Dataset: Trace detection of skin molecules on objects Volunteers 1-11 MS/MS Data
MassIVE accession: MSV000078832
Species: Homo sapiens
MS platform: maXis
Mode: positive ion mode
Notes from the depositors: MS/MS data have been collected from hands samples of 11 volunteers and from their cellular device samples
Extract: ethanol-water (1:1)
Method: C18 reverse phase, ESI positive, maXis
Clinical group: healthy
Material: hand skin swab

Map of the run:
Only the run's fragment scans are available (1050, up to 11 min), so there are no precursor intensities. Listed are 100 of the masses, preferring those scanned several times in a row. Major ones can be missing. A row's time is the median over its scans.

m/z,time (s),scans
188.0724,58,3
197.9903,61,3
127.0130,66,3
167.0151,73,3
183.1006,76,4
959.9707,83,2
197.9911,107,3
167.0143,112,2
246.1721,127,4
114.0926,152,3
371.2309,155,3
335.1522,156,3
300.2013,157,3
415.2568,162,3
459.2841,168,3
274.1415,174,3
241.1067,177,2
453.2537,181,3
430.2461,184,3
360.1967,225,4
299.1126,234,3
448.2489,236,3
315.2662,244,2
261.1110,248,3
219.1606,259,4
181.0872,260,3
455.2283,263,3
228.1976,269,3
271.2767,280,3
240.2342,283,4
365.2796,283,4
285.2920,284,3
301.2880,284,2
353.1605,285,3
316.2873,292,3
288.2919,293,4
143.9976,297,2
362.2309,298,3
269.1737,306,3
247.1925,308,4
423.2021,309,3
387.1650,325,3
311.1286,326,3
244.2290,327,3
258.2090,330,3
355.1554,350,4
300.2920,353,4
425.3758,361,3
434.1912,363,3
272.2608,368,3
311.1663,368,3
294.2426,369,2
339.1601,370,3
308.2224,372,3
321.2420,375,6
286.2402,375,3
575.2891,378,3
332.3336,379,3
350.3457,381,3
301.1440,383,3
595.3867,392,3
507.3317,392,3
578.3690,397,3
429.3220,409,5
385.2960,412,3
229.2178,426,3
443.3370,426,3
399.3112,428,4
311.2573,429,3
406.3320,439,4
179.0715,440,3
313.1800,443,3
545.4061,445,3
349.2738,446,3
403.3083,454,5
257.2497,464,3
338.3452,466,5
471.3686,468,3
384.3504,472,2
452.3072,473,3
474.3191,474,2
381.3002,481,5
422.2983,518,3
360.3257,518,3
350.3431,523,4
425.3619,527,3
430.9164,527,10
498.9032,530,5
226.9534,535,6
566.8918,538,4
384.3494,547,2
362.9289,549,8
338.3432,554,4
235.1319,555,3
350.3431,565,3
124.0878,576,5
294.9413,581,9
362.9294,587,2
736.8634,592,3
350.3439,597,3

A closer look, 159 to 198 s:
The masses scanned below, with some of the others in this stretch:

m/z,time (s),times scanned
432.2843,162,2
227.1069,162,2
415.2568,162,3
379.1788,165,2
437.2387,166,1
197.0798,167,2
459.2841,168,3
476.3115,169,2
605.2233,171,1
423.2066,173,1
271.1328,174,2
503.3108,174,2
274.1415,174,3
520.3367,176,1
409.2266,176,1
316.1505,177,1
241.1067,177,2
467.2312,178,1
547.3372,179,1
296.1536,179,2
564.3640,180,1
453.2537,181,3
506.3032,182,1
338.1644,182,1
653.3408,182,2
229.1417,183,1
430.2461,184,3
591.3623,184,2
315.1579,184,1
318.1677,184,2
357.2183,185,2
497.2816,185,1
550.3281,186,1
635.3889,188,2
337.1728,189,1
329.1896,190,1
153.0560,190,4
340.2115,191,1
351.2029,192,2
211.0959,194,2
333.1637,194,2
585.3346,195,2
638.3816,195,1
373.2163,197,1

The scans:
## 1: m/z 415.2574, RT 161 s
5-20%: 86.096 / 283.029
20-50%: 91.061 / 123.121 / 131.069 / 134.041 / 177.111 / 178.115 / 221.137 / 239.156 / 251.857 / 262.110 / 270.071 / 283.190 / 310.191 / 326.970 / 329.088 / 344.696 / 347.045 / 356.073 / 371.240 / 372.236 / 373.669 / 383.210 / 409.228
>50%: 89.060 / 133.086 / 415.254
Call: No formula scored well. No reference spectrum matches.

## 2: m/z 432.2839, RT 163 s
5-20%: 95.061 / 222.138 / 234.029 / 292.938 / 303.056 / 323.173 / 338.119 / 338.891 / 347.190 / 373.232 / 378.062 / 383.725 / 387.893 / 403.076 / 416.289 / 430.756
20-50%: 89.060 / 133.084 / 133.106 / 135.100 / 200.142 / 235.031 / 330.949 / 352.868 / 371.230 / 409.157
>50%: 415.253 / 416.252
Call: Neutral losses: NH3 to 415.253. No formula scored well. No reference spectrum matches.

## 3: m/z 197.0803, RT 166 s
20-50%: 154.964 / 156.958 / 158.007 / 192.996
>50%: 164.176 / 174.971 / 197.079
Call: Ion formula C8H14NaO4+; adduct and structure open. Another ion of the same compound would help confirm this. Much of the strong signal is not assigned to this ion.

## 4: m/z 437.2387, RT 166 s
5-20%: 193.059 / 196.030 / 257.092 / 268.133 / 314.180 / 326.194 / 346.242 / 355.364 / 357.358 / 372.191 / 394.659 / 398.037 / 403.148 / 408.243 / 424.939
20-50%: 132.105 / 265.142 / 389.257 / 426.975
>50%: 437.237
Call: Tentative composition C18H38NaO10+. Another ion of the same compound would help confirm this.

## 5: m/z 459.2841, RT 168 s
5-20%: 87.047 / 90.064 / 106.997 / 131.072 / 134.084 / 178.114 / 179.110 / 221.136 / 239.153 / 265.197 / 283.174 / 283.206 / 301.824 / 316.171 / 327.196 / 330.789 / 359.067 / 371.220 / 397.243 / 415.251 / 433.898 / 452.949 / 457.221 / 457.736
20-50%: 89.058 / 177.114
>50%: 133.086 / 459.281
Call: [M+H]+ of C20H42O11, probably decaethylene glycol, OCCOCCOCCOCCOCCOCCOCCOCCOCCOCCO.

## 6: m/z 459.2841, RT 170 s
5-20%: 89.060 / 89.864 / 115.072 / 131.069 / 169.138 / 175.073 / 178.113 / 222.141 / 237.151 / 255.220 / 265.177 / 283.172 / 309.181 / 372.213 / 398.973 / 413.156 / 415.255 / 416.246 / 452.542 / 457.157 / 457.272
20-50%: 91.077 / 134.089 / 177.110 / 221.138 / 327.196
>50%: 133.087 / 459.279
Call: Ion formula C20H43O11+; adduct and structure open. A better scan would help confirm this. Much of the strong signal is not assigned to this ion.

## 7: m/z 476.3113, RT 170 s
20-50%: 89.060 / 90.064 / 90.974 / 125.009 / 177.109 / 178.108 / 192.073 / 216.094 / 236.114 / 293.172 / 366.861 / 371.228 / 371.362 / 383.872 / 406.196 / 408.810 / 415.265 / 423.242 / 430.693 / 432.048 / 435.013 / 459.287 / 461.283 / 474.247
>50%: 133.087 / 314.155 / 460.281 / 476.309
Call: Elutes with scan 5, and together they fit one molecule, C20H42O11, as [M+H]+ there and [M+NH4]+ here. The ion is then C20H46NO11+.

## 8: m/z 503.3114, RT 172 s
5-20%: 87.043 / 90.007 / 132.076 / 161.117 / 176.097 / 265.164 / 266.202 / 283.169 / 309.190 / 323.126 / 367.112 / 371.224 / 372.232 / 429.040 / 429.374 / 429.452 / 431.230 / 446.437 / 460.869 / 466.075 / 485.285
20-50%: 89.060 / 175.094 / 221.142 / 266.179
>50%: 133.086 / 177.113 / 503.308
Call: [M+H]+ of C22H46O12, probably undecaethylene glycol, OCCOCCOCCOCCOCCOCCOCCOCCOCCOCCOCCO.

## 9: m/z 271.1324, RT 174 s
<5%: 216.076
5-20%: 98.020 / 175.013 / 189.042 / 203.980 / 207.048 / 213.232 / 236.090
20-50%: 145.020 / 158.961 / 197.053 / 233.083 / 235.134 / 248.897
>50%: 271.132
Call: Tentative composition C15H20NaO3+. Another ion of the same compound would help confirm this. Much of the strong signal is not assigned to this ion.

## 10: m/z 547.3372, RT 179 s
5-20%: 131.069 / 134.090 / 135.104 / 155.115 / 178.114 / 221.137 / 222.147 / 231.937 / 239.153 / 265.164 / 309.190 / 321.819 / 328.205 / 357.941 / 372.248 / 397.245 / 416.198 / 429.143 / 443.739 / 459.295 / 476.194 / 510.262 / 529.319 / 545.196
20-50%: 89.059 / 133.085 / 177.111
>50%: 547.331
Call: [M+H]+ of C24H50O13; best candidate, uncertain: dodecaethylene glycol, OCCOCCOCCOCCOCCOCCOCCOCCOCCOCCOCCOCCO.

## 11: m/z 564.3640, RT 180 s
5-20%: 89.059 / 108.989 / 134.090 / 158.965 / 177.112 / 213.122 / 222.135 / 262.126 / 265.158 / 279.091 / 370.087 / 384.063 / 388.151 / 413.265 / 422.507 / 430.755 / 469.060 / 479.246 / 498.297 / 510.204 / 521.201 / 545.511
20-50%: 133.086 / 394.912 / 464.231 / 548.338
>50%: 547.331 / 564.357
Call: Appears at about the same time as scan 10, and together they fit one molecule, C24H50O13, as [M+H]+ there and [M+NH4]+ here. That would make the ion C24H54NO13+.

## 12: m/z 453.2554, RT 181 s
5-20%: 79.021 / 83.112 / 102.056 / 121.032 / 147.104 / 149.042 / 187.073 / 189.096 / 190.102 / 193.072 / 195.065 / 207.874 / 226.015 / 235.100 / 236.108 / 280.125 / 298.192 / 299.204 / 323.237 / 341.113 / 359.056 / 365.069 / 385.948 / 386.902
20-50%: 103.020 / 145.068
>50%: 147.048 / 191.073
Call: No formula scored well. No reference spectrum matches.

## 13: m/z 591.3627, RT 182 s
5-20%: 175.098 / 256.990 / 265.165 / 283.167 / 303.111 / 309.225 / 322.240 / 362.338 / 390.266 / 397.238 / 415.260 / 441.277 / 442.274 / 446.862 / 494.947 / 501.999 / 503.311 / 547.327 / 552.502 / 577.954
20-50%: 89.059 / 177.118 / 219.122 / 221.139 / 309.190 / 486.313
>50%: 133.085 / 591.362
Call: Tentative composition C26H55O14+. A better scan would help confirm this.

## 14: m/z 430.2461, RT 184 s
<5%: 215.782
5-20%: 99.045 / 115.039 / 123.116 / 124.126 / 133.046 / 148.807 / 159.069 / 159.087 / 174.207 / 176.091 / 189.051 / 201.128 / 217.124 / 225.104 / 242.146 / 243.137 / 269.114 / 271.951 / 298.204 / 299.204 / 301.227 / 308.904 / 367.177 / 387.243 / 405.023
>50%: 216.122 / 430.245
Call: [M+H]+ of C21H35NO8; best candidate, uncertain: COC(=O)CCC(=O)OCCN1C(C)(C)CC(OC(=O)CCC(=O)OC)CC1(C)C. A better scan would help confirm this. (p = 0.67).
Fragment ions: m/z 430.245 C21H36NO8+ precursor | m/z 367.177 C19H27O7+ | m/z 216.122 C10H18NO4+ | m/z 201.128 C14H17O+ | m/z 176.091 C7H14NO4+ | m/z 159.069 C10H9NO+• | m/z 123.116 C9H15+ | m/z 115.039 C5H7O3+ | m/z 99.045 C5H7O2+
Structure candidates for C21H35NO8 [M+H]+, most likely first: COC(=O)CCC(=O)OCCN1C(C)(C)CC(OC(=O)CCC(=O)OC)CC1(C)C: 67% | other: 33%

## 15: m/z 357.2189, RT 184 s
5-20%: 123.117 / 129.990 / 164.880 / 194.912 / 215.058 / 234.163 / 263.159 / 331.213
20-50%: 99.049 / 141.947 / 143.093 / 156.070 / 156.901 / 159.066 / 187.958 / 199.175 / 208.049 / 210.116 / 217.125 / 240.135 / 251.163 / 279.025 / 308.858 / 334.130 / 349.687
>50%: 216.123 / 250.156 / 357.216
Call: No formula scored well. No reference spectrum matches.

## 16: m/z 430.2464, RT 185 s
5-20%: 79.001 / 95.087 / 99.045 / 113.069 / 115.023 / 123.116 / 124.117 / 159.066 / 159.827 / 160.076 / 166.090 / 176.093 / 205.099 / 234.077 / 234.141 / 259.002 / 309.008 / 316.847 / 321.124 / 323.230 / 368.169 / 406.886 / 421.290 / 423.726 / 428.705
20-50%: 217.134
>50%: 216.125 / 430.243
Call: Ion formula C21H36NO8+; adduct and structure open. A better scan would help confirm this.

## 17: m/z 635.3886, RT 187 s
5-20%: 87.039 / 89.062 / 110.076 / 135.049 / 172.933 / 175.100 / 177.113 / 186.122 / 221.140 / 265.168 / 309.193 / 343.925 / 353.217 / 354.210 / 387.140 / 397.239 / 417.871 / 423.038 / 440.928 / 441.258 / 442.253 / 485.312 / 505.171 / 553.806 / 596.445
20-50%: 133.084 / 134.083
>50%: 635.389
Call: Tentative composition C28H59O15+. A better scan would help confirm this. Much of the strong signal is not assigned to this ion.

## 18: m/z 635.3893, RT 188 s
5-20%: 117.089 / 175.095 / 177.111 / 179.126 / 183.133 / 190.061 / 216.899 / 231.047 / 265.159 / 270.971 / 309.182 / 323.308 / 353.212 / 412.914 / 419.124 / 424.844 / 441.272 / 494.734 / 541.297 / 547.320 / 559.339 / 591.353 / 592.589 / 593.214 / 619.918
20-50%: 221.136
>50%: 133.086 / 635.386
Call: [M+H]+ of C28H58O15, probably HO-PEG14-OH, OCCOCCOCCOCCOCCOCCOCCOCCOCCOCCOCCOCCOCCOCCO. Much of the strong signal is not assigned to this ion.

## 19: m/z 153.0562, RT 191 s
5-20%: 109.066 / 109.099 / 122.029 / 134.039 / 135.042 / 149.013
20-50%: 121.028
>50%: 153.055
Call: Ion C8H9O3+, likely [M+H]+ of C8H8O3; structure open.

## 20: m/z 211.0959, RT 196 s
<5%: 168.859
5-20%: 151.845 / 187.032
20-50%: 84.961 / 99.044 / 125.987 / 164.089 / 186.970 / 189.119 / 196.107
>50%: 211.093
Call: Tentative composition C9H16NaO4+. Another ion of the same compound would help confirm this. Much of the strong signal is not assigned to this ion.

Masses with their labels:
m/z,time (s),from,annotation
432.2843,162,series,"likely a PEG-type polymer or detergent, one of a series 44.026 Da apart in neutral mass"
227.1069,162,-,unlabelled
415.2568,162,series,"likely a PEG-type polymer or detergent, one of a series 44.026 Da apart in neutral mass"
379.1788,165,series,"likely a PEG-type polymer or detergent, one of a series 44.026 Da apart in neutral mass"
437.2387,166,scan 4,tentatively C18H38NaO10+
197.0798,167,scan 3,probably C8H14NaO4+ (the spectrum may be mixed)
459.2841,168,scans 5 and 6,"likely decaethylene glycol, C20H42O11 [M+H]+, usually a lab contaminant"
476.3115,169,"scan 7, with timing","probably [M+NH4]+ of the molecule that gives 459.2841 (likely decaethylene glycol), usually a lab contaminant"
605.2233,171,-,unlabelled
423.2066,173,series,"likely a PEG-type polymer or detergent, one of a series 44.026 Da apart in neutral mass"
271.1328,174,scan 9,tentatively C15H20NaO3+ (the spectrum may be mixed)
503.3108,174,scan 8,"likely undecaethylene glycol, C22H46O12 [M+H]+, usually a lab contaminant"
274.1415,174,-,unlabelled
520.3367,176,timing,"probably [M+NH4]+ of the molecule that gives 503.3108 (likely undecaethylene glycol), usually a lab contaminant"
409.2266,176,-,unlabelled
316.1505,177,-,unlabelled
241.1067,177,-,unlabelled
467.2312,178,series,"likely a PEG-type polymer or detergent, one of a series 44.026 Da apart in neutral mass"
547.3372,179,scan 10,"tentatively dodecaethylene glycol, C24H50O13 [M+H]+, usually a lab contaminant"
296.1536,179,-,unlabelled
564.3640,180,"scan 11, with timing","probably [M+NH4]+ of the molecule that gives 547.3372 (tentatively dodecaethylene glycol), usually a lab contaminant"
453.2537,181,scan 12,unlabelled
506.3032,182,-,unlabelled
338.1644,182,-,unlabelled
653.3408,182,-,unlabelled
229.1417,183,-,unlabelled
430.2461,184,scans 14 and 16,"tentatively COC(=O)CCC(=O)OCCN1C(C)(C)CC(OC(=O)CCC(=O)OC)CC1(C)C, C21H35NO8 [M+H]+, usually a lab contaminant"
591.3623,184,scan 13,"tentatively C26H55O14+, in a PEG-type series, so probably a contaminant"
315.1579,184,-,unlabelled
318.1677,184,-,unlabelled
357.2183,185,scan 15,unlabelled
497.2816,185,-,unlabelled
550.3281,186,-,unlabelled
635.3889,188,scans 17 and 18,"likely HO-PEG14-OH, C28H58O15 [M+H]+ (the spectrum may be mixed), usually a lab contaminant"
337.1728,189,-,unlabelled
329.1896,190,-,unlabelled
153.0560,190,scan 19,probably C8H8O3 [M+H]+
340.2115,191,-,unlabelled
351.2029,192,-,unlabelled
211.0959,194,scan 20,tentatively C9H16NaO4+ (the spectrum may be mixed)
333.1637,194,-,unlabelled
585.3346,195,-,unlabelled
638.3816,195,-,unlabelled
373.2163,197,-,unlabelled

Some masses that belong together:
- At 168 s, 2 masses probably come from one molecule, likely decaethylene glycol (C20H42O11), usually a lab contaminant: 459.2841 [M+H]+ and 476.3115 [M+NH4]+.
- At 174 s, 2 masses probably come from one molecule, likely undecaethylene glycol (C22H46O12), usually a lab contaminant: 503.3108 [M+H]+ and 520.3367 [M+NH4]+.
- At 179 s, 2 masses probably come from one molecule, tentatively dodecaethylene glycol (C24H50O13), usually a lab contaminant: 547.3372 [M+H]+ and 564.3640 [M+NH4]+.